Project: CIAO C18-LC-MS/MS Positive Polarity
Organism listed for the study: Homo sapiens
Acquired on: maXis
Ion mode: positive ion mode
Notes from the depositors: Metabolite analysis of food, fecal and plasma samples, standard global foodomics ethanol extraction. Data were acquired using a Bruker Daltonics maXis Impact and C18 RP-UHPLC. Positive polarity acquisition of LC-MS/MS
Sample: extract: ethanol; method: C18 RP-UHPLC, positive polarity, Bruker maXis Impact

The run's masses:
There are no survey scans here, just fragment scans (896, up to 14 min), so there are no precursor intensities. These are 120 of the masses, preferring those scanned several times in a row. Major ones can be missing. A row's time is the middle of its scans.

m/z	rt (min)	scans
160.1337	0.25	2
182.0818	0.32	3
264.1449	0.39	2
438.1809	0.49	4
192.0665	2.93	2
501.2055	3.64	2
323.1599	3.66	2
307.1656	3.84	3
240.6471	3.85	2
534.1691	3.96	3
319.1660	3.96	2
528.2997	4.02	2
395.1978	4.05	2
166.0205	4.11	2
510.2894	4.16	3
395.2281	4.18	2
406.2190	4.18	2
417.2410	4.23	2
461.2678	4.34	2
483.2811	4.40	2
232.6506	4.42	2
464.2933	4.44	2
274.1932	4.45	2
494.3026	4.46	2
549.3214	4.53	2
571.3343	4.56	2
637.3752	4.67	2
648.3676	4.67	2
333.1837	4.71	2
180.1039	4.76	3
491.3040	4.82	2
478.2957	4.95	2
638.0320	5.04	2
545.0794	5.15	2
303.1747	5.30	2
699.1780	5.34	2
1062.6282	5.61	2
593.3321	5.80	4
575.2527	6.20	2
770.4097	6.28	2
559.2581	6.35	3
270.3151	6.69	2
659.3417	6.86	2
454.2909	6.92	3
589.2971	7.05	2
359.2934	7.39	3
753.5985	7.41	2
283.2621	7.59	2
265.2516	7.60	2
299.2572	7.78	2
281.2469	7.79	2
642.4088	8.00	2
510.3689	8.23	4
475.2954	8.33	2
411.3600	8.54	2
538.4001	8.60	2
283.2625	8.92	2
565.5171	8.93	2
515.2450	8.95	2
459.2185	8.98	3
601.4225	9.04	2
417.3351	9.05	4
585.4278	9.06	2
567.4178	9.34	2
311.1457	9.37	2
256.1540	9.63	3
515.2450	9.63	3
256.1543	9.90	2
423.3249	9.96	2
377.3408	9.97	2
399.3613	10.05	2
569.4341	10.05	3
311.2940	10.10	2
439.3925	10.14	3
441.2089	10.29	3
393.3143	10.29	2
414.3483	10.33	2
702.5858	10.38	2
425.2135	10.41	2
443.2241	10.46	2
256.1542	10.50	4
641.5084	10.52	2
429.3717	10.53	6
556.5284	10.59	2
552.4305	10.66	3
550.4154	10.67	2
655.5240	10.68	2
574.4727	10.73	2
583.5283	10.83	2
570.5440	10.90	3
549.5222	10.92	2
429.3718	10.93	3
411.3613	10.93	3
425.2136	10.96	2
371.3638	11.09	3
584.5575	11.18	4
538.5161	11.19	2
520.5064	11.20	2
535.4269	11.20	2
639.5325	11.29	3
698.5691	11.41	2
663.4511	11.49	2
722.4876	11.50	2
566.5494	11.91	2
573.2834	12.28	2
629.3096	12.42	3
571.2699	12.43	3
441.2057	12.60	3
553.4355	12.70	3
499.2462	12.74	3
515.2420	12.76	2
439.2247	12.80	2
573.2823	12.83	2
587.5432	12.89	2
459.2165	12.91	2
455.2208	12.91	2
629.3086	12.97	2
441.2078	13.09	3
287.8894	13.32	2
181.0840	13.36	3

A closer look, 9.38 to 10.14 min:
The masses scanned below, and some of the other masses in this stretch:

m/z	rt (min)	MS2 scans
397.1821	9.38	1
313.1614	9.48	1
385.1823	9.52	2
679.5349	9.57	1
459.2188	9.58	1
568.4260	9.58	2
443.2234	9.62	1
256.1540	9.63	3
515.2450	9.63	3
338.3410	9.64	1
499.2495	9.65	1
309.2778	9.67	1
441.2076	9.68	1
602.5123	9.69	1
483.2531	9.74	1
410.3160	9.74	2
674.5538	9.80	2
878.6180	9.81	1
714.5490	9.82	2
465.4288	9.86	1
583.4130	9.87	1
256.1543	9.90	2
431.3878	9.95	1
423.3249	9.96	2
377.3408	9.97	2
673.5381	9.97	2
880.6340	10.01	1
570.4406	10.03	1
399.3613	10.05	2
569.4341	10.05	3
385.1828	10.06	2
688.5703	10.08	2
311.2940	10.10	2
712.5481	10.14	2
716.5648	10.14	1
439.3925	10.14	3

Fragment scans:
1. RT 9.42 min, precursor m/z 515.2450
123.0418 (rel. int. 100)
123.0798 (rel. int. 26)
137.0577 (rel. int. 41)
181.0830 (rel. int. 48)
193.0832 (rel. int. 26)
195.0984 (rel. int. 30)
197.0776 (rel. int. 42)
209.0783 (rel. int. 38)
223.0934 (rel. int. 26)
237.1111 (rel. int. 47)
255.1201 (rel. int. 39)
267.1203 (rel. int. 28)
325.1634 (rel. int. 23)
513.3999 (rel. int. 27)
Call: Tentative composition C23H40NaO11+. A better scan would help confirm this.
Peak assignments:
- m/z 137.0577 C6H10NaO2+
- m/z 181.0830 C8H14NaO3+
- m/z 193.0832 C9H14NaO3+
- m/z 195.0984 C9H16NaO3+
- m/z 197.0776 C8H14NaO4+
- m/z 209.0783 C9H14NaO4+
- m/z 223.0934 C10H16NaO4+
- m/z 255.1201 C11H20NaO5+
- m/z 267.1203 C12H20NaO5+

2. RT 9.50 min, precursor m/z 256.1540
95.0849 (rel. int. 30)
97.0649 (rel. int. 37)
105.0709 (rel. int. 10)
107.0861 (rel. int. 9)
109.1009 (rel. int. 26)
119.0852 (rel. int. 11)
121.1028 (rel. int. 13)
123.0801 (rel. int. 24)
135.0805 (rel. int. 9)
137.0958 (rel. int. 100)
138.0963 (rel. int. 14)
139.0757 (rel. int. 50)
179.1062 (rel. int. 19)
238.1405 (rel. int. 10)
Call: Composition C13H22NO4+; not identified further.
Peak assignments:
- m/z 95.0849 C7H11+
- m/z 97.0649 C6H9O+
- m/z 107.0861 C8H11+
- m/z 109.1009 C8H13+
- m/z 119.0852 C9H11+
- m/z 135.0805 C9H11O+
- m/z 137.0958 C9H13O+
- m/z 139.0757 C8H11O2+
- m/z 179.1062 C11H15O2+ (C2H7NO2 lost)

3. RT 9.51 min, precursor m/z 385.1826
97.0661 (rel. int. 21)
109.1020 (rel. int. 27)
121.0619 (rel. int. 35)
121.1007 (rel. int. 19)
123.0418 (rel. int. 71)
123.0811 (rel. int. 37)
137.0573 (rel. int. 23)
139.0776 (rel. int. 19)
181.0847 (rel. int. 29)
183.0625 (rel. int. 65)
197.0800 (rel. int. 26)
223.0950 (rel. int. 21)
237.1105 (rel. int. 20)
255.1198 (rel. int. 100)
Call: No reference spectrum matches. Candidate ion formulas, none certain: C17H30NaO8+, score 0.15. Low-mass fragments fit 121.1007 C9H13+, 109.1020 C8H13+.

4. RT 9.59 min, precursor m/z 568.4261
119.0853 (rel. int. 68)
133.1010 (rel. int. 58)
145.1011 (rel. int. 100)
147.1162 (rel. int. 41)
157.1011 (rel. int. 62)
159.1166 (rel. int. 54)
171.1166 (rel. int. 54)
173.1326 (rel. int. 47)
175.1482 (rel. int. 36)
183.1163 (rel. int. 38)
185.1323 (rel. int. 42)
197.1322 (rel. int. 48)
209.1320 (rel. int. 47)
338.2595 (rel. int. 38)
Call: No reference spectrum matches. Candidate ion formulas, none certain: C36H59NO2P+, score 0.09. Low-mass fragments fit 173.1326 C13H17+, 171.1166 C13H15+, 159.1166 C12H15+, 157.1011 C12H13+, 147.1162 C11H15+, 145.1011 C11H13+, 133.1010 C10H13+, 119.0853 C9H11+.

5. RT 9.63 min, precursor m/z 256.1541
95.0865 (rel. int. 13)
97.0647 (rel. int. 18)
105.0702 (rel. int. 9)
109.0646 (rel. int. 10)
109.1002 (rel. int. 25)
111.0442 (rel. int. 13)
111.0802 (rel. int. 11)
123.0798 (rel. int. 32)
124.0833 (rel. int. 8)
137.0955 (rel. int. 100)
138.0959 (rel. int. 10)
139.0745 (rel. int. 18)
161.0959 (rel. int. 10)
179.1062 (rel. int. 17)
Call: Composition C13H22NO4+; not identified further.
Peak assignments:
- m/z 95.0865 C7H11+
- m/z 97.0647 C6H9O+
- m/z 105.0702 C8H9+
- m/z 109.0646 C7H9O+
- m/z 109.1002 C8H13+
- m/z 111.0442 C6H7O2+
- m/z 111.0802 C7H11O+
- m/z 137.0955 C9H13O+
- m/z 139.0745 C8H11O2+
- m/z 161.0959 C11H13O+
- m/z 179.1062 C11H15O2+ (C2H7NO2 lost)

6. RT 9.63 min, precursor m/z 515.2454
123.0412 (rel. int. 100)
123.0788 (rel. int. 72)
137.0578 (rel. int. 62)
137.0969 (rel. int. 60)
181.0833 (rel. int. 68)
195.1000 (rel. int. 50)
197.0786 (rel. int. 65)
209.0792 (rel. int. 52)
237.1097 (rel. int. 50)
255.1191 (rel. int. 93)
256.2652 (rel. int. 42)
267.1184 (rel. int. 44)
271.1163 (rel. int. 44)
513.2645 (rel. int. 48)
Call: Tentative composition C23H40NaO11+. A better scan would help confirm this.
Peak assignments:
- m/z 137.0578 C6H10NaO2+
- m/z 137.0969 C9H13O+
- m/z 181.0833 C8H14NaO3+
- m/z 195.1000 C9H16NaO3+
- m/z 197.0786 C8H14NaO4+
- m/z 209.0792 C9H14NaO4+
- m/z 237.1097 C11H18NaO4+
- m/z 255.1191 C11H20NaO5+
- m/z 267.1184 C21H15+

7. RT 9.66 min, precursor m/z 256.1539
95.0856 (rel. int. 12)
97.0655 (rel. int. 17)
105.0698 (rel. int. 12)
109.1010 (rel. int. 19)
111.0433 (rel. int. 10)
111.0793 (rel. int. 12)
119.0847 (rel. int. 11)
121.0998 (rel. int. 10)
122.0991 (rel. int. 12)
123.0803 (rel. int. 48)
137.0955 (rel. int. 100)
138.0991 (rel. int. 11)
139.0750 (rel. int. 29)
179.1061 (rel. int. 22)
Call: Composition C13H22NO4+; not identified further.
Peak assignments:
- m/z 95.0856 C7H11+
- m/z 97.0655 C6H9O+
- m/z 105.0698 C8H9+
- m/z 109.1010 C8H13+
- m/z 111.0433 C6H7O2+
- m/z 119.0847 C9H11+
- m/z 137.0955 C9H13O+
- m/z 139.0750 C8H11O2+
- m/z 179.1061 C11H15O2+ (C2H7NO2 lost)

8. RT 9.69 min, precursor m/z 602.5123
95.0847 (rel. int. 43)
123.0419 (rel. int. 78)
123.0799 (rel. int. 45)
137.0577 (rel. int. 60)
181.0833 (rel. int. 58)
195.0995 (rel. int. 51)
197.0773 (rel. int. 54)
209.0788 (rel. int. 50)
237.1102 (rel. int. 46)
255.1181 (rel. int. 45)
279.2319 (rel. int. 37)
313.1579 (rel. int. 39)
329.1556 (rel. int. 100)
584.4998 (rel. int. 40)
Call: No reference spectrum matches. No confident formula. Low-mass fragments fit 95.0847 C7H11+.

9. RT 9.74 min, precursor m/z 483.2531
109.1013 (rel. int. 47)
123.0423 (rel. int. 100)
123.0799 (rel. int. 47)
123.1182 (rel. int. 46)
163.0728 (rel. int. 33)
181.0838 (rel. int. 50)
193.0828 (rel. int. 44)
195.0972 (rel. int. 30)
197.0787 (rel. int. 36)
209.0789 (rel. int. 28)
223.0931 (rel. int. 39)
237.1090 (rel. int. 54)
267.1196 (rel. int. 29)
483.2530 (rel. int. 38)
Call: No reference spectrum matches. No confident formula. Low-mass fragments fit 109.1013 C8H13+.

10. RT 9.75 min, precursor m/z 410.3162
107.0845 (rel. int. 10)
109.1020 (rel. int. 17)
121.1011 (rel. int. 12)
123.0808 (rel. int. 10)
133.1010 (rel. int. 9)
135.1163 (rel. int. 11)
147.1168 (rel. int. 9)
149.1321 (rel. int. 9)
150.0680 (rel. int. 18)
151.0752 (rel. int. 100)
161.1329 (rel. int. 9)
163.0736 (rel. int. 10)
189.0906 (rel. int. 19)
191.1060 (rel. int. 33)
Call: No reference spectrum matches. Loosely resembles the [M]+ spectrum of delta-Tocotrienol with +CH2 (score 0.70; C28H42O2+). No confident formula. Low-mass fragments fit 161.1329 C12H17+, 149.1321 C11H17+, 147.1168 C11H15+, 135.1163 C10H15+, 133.1010 C10H13+, 121.1011 C9H13+, 109.1020 C8H13+.

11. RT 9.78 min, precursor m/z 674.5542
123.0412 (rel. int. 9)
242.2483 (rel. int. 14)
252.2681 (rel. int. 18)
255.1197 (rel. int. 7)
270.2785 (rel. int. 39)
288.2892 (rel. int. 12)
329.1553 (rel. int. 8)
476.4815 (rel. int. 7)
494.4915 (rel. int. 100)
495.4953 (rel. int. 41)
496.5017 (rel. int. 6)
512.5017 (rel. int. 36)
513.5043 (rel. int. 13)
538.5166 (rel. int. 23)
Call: C38H76NO8+; most likely C38H75NO8 as [M+H]+. No structure assigned.
Peak assignments:
- m/z 242.2483 C15H32NO+
- m/z 252.2681 C17H34N+
- m/z 270.2785 C17H36NO+
- m/z 288.2892 C17H38NO2+
- m/z 476.4815 C32H62NO+
- m/z 494.4915 C32H64NO2+
- m/z 512.5017 C32H66NO3+
- m/z 538.5166 C34H68NO3+

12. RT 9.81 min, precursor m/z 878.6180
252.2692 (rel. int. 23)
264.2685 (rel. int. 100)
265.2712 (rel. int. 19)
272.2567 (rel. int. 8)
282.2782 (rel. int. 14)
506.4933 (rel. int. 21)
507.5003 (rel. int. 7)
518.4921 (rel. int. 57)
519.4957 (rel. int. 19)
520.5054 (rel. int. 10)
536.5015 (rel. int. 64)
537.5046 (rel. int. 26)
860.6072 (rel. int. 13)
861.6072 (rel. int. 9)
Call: Tentatively the lipid Hex2Cer 34:1;O3 (C46H87NO14, [M+H]+).
Peak assignments:
- m/z 252.2692 C17H34N+
- m/z 264.2685 C18H34N+
- m/z 272.2567 C16H34NO2+
- m/z 282.2782 C18H36NO+
- m/z 506.4933 C33H64NO2+
- m/z 518.4921 C34H64NO2+
- m/z 536.5015 C34H66NO3+
- m/z 860.6072 C46H86NO13+ (H2O lost)

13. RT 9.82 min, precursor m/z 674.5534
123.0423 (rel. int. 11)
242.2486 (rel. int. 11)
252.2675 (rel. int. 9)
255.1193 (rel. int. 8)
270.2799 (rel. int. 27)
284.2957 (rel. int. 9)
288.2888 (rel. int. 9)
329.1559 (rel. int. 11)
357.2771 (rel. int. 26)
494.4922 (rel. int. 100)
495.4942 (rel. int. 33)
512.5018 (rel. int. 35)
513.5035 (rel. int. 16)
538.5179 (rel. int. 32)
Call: C38H76NO8+; most likely C38H75NO8 as [M+H]+. No structure assigned. Likely class: Sphingolipids.
Peak assignments:
- m/z 242.2486 C15H32NO+
- m/z 252.2675 C17H34N+
- m/z 270.2799 C17H36NO+
- m/z 284.2957 C18H38NO+
- m/z 288.2888 C17H38NO2+
- m/z 357.2771 C24H37O2+
- m/z 494.4922 C32H64NO2+
- m/z 512.5018 C32H66NO3+
- m/z 538.5179 C34H68NO3+

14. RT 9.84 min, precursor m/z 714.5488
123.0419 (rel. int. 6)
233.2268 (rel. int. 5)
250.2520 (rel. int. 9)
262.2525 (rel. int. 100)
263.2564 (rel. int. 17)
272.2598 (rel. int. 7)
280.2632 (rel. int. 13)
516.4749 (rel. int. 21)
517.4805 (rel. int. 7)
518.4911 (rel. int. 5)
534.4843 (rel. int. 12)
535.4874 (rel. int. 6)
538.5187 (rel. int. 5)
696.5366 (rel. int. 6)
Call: Tentatively the lipid HexCer 34:2;O3 (C40H75NO9, [M+H]+).
Peak assignments:
- m/z 233.2268 C17H29+
- m/z 250.2520 C17H32N+
- m/z 262.2525 C18H32N+
- m/z 272.2598 C16H34NO2+
- m/z 280.2632 C18H34NO+
- m/z 518.4911 C34H64NO2+
- m/z 538.5187 C34H68NO3+
- m/z 696.5366 C40H74NO8+ (H2O lost)

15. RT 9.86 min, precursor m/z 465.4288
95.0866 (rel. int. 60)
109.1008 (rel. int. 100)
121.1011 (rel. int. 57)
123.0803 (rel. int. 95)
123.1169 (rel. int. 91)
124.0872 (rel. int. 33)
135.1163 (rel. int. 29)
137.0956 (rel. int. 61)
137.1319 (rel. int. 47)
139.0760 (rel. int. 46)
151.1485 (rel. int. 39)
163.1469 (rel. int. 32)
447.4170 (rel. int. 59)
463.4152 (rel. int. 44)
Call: Tentative composition C30H57O3+.
Peak assignments:
- m/z 95.0866 C7H11+
- m/z 109.1008 C8H13+
- m/z 121.1011 C9H13+
- m/z 123.1169 C9H15+
- m/z 135.1163 C10H15+
- m/z 137.0956 C9H13O+
- m/z 137.1319 C10H17+
- m/z 139.0760 C8H11O2+
- m/z 151.1485 C11H19+
- m/z 447.4170 C30H55O2+ (H2O lost)

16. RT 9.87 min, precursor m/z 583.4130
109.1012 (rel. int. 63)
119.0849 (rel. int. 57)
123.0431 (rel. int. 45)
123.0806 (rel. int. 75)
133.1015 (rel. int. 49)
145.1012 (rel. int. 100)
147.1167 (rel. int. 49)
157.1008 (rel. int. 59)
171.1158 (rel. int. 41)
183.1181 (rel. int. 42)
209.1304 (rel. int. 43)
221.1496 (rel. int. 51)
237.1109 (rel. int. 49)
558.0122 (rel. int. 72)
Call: Tentative composition C40H55O3+.
Peak assignments:
- m/z 109.1012 C8H13+
- m/z 119.0849 C9H11+
- m/z 133.1015 C10H13+
- m/z 145.1012 C11H13+
- m/z 147.1167 C11H15+
- m/z 157.1008 C12H13+
- m/z 171.1158 C13H15+

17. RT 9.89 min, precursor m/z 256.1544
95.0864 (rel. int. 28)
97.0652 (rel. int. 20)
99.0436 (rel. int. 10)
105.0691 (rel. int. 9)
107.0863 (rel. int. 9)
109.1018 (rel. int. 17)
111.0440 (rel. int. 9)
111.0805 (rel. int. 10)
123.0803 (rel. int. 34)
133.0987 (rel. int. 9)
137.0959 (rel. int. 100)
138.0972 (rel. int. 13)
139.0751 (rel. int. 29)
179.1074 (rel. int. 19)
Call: Composition C13H22NO4+; not identified further.
Peak assignments:
- m/z 95.0864 C7H11+
- m/z 97.0652 C6H9O+
- m/z 99.0436 C5H7O2+
- m/z 105.0691 C8H9+
- m/z 107.0863 C8H11+
- m/z 109.1018 C8H13+
- m/z 111.0440 C6H7O2+
- m/z 111.0805 C7H11O+
- m/z 137.0959 C9H13O+
- m/z 139.0751 C8H11O2+
- m/z 179.1074 C11H15O2+ (C2H7NO2 lost)

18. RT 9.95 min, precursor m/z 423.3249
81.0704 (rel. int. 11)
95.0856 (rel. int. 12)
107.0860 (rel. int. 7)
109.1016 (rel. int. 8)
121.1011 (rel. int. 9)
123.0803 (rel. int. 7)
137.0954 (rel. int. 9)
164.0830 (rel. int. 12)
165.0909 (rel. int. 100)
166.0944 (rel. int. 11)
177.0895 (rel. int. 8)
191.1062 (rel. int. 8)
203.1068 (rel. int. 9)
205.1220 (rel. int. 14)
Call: Tentative composition C29H43O2+.
Peak assignments:
- m/z 81.0704 C6H9+
- m/z 95.0856 C7H11+
- m/z 107.0860 C8H11+
- m/z 109.1016 C8H13+
- m/z 121.1011 C9H13+
- m/z 137.0954 C9H13O+
- m/z 164.0830 C10H12O2+•
- m/z 165.0909 C10H13O2+
- m/z 191.1062 C12H15O2+
- m/z 203.1068 C13H15O2+
- m/z 205.1220 C13H17O2+
Candidates, with the chance of each:
- Vatiquinone, CC(C)=CCCC(C)=CCCC(C)=CCCC(C)(O)CCC1=C(C)C(=O)C(C)=C(C)C1=O as [M+H-H2O]+: 0.07
- CC(C=CC1C(C)CCCC1(C)C)=CC=CC1(C)CCc2c(C)c(O)c(C)c(C)c2O1 as [M+H]+: 0.06
- CC(C)=CCCC(C)=CCCC(C)=CC=CC1(C)CCc2c(C)c(O)c(C)c(C)c2O1 as [M+H]+ (in silico): 0.04
- something else: 0.83

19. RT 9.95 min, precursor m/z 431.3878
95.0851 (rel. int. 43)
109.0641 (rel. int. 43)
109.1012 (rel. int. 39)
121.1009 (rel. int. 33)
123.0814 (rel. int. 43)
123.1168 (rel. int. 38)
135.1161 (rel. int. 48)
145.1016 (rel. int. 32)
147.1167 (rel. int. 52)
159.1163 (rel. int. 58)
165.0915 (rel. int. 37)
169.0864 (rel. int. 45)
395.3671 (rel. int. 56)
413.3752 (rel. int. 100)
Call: Tentative composition C29H51O2+.
Peak assignments:
- m/z 95.0851 C7H11+
- m/z 109.0641 C7H9O+
- m/z 109.1012 C8H13+
- m/z 121.1009 C9H13+
- m/z 123.1168 C9H15+
- m/z 135.1161 C10H15+
- m/z 145.1016 C11H13+
- m/z 147.1167 C11H15+
- m/z 159.1163 C12H15+
- m/z 165.0915 C10H13O2+
- m/z 395.3671 C29H47+ (2 H2O lost)
- m/z 413.3752 C29H49O+ (H2O lost)

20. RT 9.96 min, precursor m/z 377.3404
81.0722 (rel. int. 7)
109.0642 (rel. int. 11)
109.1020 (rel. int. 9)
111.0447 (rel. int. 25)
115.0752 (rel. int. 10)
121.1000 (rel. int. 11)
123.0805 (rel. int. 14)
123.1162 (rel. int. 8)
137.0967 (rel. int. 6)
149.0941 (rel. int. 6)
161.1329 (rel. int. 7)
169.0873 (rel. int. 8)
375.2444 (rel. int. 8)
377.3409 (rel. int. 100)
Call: Tentative composition C25H45O2+.
Peak assignments:
- m/z 109.0642 C7H9O+
- m/z 109.1020 C8H13+
- m/z 111.0447 C6H7O2+
- m/z 115.0752 C6H11O2+
- m/z 123.1162 C9H15+
- m/z 137.0967 C9H13O+
- m/z 161.1329 C12H17+
- m/z 377.3409 precursor
Candidates for C25H44O2 [M+H]+, with the chance of each:
- 5-Nonadecylresorcinol, CCCCCCCCCCCCCCCCCCCc1cc(O)cc(O)c1: 0.07
- 5-butyl-1-ethoxy-5-(2-undecoxyethenyl)cyclohexa-1,3-diene, CCCCCCCCCCCOC=CC1(CCCC)C=CC=C(OCC)C1: 0.03
- something else: 0.90

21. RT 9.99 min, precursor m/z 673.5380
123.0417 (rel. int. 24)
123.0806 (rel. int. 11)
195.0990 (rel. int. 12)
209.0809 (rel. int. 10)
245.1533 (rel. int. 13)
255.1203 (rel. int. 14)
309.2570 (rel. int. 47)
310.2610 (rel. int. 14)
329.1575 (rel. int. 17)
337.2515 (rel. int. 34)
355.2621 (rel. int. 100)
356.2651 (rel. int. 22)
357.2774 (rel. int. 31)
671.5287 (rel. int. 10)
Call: Tentative composition C42H73O6+. This ion alone may not settle the call.
Peak assignments:
- m/z 209.0809 C11H13O4+
- m/z 245.1533 C16H21O2+
- m/z 309.2570 C23H33+
- m/z 337.2515 C24H33O+
- m/z 355.2621 C24H35O2+
- m/z 357.2774 C24H37O2+

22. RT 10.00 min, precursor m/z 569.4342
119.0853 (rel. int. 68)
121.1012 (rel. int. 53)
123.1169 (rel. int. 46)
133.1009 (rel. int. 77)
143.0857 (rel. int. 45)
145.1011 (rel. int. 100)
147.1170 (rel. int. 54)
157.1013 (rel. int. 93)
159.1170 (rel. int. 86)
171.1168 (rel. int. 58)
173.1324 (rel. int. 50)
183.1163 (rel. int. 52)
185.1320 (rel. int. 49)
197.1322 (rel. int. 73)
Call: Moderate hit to Zeaxanthin, CC(C=CC=C(C)C=CC1=C(C)CC(O)CC1(C)C)=CC=CC=C(C)C=CC=C(C)C=CC1=C(C)CC(O)CC1(C)C; C40H56O2 as [M+H]+. The formula is firmer than the structure.
Peak assignments:
- m/z 119.0853 C9H11+
- m/z 121.1012 C9H13+
- m/z 133.1009 C10H13+
- m/z 143.0857 C11H11+
- m/z 145.1011 C11H13+
- m/z 147.1170 C11H15+
- m/z 157.1013 C12H13+
- m/z 159.1170 C12H15+
- m/z 171.1168 C13H15+
- m/z 173.1324 C13H17+
- m/z 183.1163 C14H15+
- m/z 185.1320 C14H17+
- m/z 197.1322 C15H17+

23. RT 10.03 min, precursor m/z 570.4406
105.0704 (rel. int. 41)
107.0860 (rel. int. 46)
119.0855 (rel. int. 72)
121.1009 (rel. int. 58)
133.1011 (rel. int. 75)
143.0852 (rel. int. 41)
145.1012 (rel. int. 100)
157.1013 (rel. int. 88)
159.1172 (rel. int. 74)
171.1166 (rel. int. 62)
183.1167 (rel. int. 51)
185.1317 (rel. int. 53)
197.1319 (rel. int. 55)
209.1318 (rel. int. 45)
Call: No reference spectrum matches. No confident formula. Low-mass fragments fit 171.1166 C13H15+, 159.1172 C12H15+, 157.1013 C12H13+, 145.1012 C11H13+, 143.0852 C11H11+, 133.1011 C10H13+, 121.1009 C9H13+, 119.0855 C9H11+, 107.0860 C8H11+, 105.0704 C8H9+.

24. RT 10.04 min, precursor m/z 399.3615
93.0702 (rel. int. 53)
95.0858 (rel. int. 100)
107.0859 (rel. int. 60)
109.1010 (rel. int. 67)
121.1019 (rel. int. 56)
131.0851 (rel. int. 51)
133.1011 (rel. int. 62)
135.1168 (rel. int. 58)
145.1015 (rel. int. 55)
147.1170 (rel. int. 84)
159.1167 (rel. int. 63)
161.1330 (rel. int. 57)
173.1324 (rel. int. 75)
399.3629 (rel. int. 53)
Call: Composition C28H47O+; not identified further.
Peak assignments:
- m/z 93.0702 C7H9+
- m/z 95.0858 C7H11+
- m/z 107.0859 C8H11+
- m/z 109.1010 C8H13+
- m/z 121.1019 C9H13+
- m/z 131.0851 C10H11+
- m/z 133.1011 C10H13+
- m/z 135.1168 C10H15+
- m/z 145.1015 C11H13+
- m/z 147.1170 C11H15+
- m/z 159.1167 C12H15+
- m/z 161.1330 C12H17+
- m/z 173.1324 C13H17+
- m/z 399.3629 precursor
Candidates for C28H46O [M+H]+, with the chance of each:
- C=C1C(=CC=C2CCCC3(C)C2CCC3C(C)CCCC(C)C)CC(O)CC1C: 0.10
- 6-methylprevitamin D, CC(=CC1=CCCC2(C)C1CCC2C(C)CCCC(C)C)C1=C(C)CCC(O)C1: 0.08
- C=C1CCC(C)(O)CC1=CC=C1CCCC2(C)C1CCC2C(C)CCCC(C)C: 0.08
- C=C1C(=CC=C2CCCC3(C)C2CCC3C(C)CCCC(C)C)CC(C)CC1O: 0.05
- 19-methyl-9,10-seco-5,7,10(19)-cholestatrien-3-ol, CC=C1CCC(O)CC1=CC=C1CCCC2(C)C1CCC2C(C)CCCC(C)C: 0.05
- something else: 0.64

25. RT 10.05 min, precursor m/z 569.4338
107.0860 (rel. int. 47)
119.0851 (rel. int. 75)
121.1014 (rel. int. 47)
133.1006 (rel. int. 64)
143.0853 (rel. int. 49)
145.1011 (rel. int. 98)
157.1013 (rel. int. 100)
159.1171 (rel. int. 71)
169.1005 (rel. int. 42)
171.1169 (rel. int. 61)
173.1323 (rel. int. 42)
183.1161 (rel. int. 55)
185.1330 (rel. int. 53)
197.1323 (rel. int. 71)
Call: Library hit: Zeaxanthin; C40H56O2; [M+H]+; CC(C=CC=C(C)C=CC1=C(C)CC(O)CC1(C)C)=CC=CC=C(C)C=CC=C(C)C=CC1=C(C)CC(O)CC1(C)C.
Peak assignments:
- m/z 107.0860 C8H11+
- m/z 119.0851 C9H11+
- m/z 121.1014 C9H13+
- m/z 133.1006 C10H13+
- m/z 143.0853 C11H11+
- m/z 145.1011 C11H13+
- m/z 157.1013 C12H13+
- m/z 159.1171 C12H15+
- m/z 169.1005 C13H13+
- m/z 171.1169 C13H15+
- m/z 173.1323 C13H17+
- m/z 183.1161 C14H15+
- m/z 185.1330 C14H17+
- m/z 197.1323 C15H17+

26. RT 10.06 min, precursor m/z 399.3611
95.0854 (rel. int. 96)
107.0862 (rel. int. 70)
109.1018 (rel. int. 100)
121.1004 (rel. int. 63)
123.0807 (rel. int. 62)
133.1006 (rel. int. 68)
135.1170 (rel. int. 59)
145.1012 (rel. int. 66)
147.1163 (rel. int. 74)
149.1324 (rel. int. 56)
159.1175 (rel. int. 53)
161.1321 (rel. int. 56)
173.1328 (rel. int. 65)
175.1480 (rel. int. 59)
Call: C28H47O+; most likely C28H46O as [M+H]+. No structure assigned.
Peak assignments:
- m/z 95.0854 C7H11+
- m/z 107.0862 C8H11+
- m/z 109.1018 C8H13+
- m/z 121.1004 C9H13+
- m/z 133.1006 C10H13+
- m/z 135.1170 C10H15+
- m/z 145.1012 C11H13+
- m/z 147.1163 C11H15+
- m/z 149.1324 C11H17+
- m/z 159.1175 C12H15+
- m/z 161.1321 C12H17+
- m/z 173.1328 C13H17+
- m/z 175.1480 C13H19+
Candidates for C28H46O [M+H]+, with the chance of each:
- C=C1C(=CC=C2CCCC3(C)C2CCC3C(C)CCCC(C)C)CC(O)CC1C: 0.20
- C=C1CCC(C)(O)CC1=CC=C1CCCC2(C)C1CCC2C(C)CCCC(C)C: 0.11
- C=C1C(=CC=C2CCCC3(C)C2CCC3C(C)CCCC(C)C)CC(C)CC1O: 0.09
- 6-methylprevitamin D, CC(=CC1=CCCC2(C)C1CCC2C(C)CCCC(C)C)C1=C(C)CCC(O)C1: 0.08
- 19-methyl-9,10-seco-5,7,10(19)-cholestatrien-3-ol, CC=C1CCC(O)CC1=CC=C1CCCC2(C)C1CCC2C(C)CCCC(C)C: 0.06
- something else: 0.46

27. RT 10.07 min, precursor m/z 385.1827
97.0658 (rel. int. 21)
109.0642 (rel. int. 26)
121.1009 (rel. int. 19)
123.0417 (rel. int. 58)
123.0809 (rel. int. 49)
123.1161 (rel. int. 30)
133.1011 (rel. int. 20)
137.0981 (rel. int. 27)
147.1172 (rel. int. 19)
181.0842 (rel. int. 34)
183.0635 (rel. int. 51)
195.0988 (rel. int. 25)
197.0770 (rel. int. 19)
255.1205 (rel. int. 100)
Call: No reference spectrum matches. Candidate ion formulas, none certain: C17H30NaO8+, score 0.12. Low-mass fragments fit 147.1172 C11H15+, 133.1011 C10H13+, 123.1161 C9H15+, 121.1009 C9H13+, 97.0658 C6H9O+.

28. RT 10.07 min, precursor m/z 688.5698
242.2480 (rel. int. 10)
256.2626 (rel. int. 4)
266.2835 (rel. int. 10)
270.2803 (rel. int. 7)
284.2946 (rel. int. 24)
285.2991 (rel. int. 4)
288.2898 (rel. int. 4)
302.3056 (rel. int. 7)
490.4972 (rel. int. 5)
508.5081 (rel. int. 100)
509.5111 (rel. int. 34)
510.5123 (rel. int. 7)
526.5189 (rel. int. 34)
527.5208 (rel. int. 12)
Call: C39H78NO8+; most likely C39H77NO8 as [M+H]+. No structure assigned.
Peak assignments:
- m/z 242.2480 C15H32NO+
- m/z 266.2835 C18H36N+
- m/z 270.2803 C17H36NO+
- m/z 284.2946 C18H38NO+
- m/z 288.2898 C17H38NO2+
- m/z 302.3056 C18H40NO2+
- m/z 490.4972 C33H64NO+
- m/z 508.5081 C33H66NO2+
- m/z 526.5189 C33H68NO3+

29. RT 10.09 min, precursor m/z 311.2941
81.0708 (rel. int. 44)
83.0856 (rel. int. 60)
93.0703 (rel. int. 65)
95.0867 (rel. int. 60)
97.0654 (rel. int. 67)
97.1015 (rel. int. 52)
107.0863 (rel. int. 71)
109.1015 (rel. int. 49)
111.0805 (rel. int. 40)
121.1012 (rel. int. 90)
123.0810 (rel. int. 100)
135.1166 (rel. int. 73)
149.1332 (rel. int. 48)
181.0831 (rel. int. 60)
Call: C20H39O2+; most likely C20H38O2 as [M+H]+. No structure assigned.
Peak assignments:
- m/z 81.0708 C6H9+
- m/z 83.0856 C6H11+
- m/z 93.0703 C7H9+
- m/z 97.0654 C6H9O+
- m/z 97.1015 C7H13+
- m/z 107.0863 C8H11+
- m/z 109.1015 C8H13+
- m/z 111.0805 C7H11O+
- m/z 121.1012 C9H13+
- m/z 135.1166 C10H15+
- m/z 149.1332 C11H17+

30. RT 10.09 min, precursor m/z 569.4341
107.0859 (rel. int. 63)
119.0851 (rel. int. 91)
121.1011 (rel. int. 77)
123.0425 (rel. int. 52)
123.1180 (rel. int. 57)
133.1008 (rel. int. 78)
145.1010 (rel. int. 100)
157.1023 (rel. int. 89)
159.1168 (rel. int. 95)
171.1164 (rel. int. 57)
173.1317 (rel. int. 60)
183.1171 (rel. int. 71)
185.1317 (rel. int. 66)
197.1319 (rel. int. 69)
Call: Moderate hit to Zeaxanthin, CC(C=CC=C(C)C=CC1=C(C)CC(O)CC1(C)C)=CC=CC=C(C)C=CC=C(C)C=CC1=C(C)CC(O)CC1(C)C; C40H56O2 as [M+H]+. The formula is firmer than the structure.
Peak assignments:
- m/z 107.0859 C8H11+
- m/z 119.0851 C9H11+
- m/z 121.1011 C9H13+
- m/z 133.1008 C10H13+
- m/z 145.1010 C11H13+
- m/z 159.1168 C12H15+
- m/z 171.1164 C13H15+
- m/z 173.1317 C13H17+
- m/z 183.1171 C14H15+
- m/z 185.1317 C14H17+
- m/z 197.1319 C15H17+

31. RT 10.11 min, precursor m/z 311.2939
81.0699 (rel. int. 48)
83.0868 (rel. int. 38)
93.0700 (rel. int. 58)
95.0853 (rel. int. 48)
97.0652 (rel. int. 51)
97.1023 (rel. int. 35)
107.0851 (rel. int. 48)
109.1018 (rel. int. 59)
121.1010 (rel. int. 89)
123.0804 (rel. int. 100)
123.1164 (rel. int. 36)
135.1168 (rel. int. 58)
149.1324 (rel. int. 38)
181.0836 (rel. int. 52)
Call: C20H39O2+; most likely C20H38O2 as [M+H]+. No structure assigned.
Peak assignments:
- m/z 81.0699 C6H9+
- m/z 93.0700 C7H9+
- m/z 95.0853 C7H11+
- m/z 97.0652 C6H9O+
- m/z 107.0851 C8H11+
- m/z 109.1018 C8H13+
- m/z 121.1010 C9H13+
- m/z 123.1164 C9H15+
- m/z 135.1168 C10H15+
- m/z 149.1324 C11H17+

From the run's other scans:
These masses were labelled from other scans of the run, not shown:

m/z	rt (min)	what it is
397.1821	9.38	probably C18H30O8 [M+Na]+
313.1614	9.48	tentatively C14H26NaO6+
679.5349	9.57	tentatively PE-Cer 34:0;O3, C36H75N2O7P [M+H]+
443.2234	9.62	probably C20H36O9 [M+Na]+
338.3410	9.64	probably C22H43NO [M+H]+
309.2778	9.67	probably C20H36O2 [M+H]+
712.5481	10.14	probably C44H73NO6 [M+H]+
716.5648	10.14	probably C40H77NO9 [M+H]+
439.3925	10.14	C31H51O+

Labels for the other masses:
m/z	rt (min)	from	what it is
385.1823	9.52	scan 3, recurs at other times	no label (perhaps background, or a peak's tail)
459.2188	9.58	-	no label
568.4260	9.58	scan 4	no label
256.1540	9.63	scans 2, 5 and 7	C13H22NO4+
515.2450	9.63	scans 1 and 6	tentatively C23H40NaO11+
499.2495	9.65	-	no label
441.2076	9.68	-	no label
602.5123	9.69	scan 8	no label
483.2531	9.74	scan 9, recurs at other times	no label (perhaps background, or a peak's tail)
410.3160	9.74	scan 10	no label
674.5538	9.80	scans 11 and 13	probably C38H75NO8 [M+H]+
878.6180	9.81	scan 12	tentatively Hex2Cer 34:1;O3, C46H87NO14 [M+H]+
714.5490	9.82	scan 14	tentatively HexCer 34:2;O3, C40H75NO9 [M+H]+
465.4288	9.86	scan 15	tentatively C30H57O3+
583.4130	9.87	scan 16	tentatively C40H55O3+
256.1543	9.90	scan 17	C13H22NO4+
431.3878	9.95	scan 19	tentatively C29H51O2+
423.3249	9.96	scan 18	tentatively C29H43O2+
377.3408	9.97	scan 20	tentatively C25H45O2+
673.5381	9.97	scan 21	tentatively C42H73O6+
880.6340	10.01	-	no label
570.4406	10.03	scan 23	no label
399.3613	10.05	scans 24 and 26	probably C28H46O [M+H]+
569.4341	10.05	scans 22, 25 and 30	putatively Zeaxanthin, C40H56O2 [M+H]+
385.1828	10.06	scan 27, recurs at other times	no label (perhaps background, or a peak's tail)
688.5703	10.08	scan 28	probably C39H77NO8 [M+H]+
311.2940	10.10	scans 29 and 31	probably C20H38O2 [M+H]+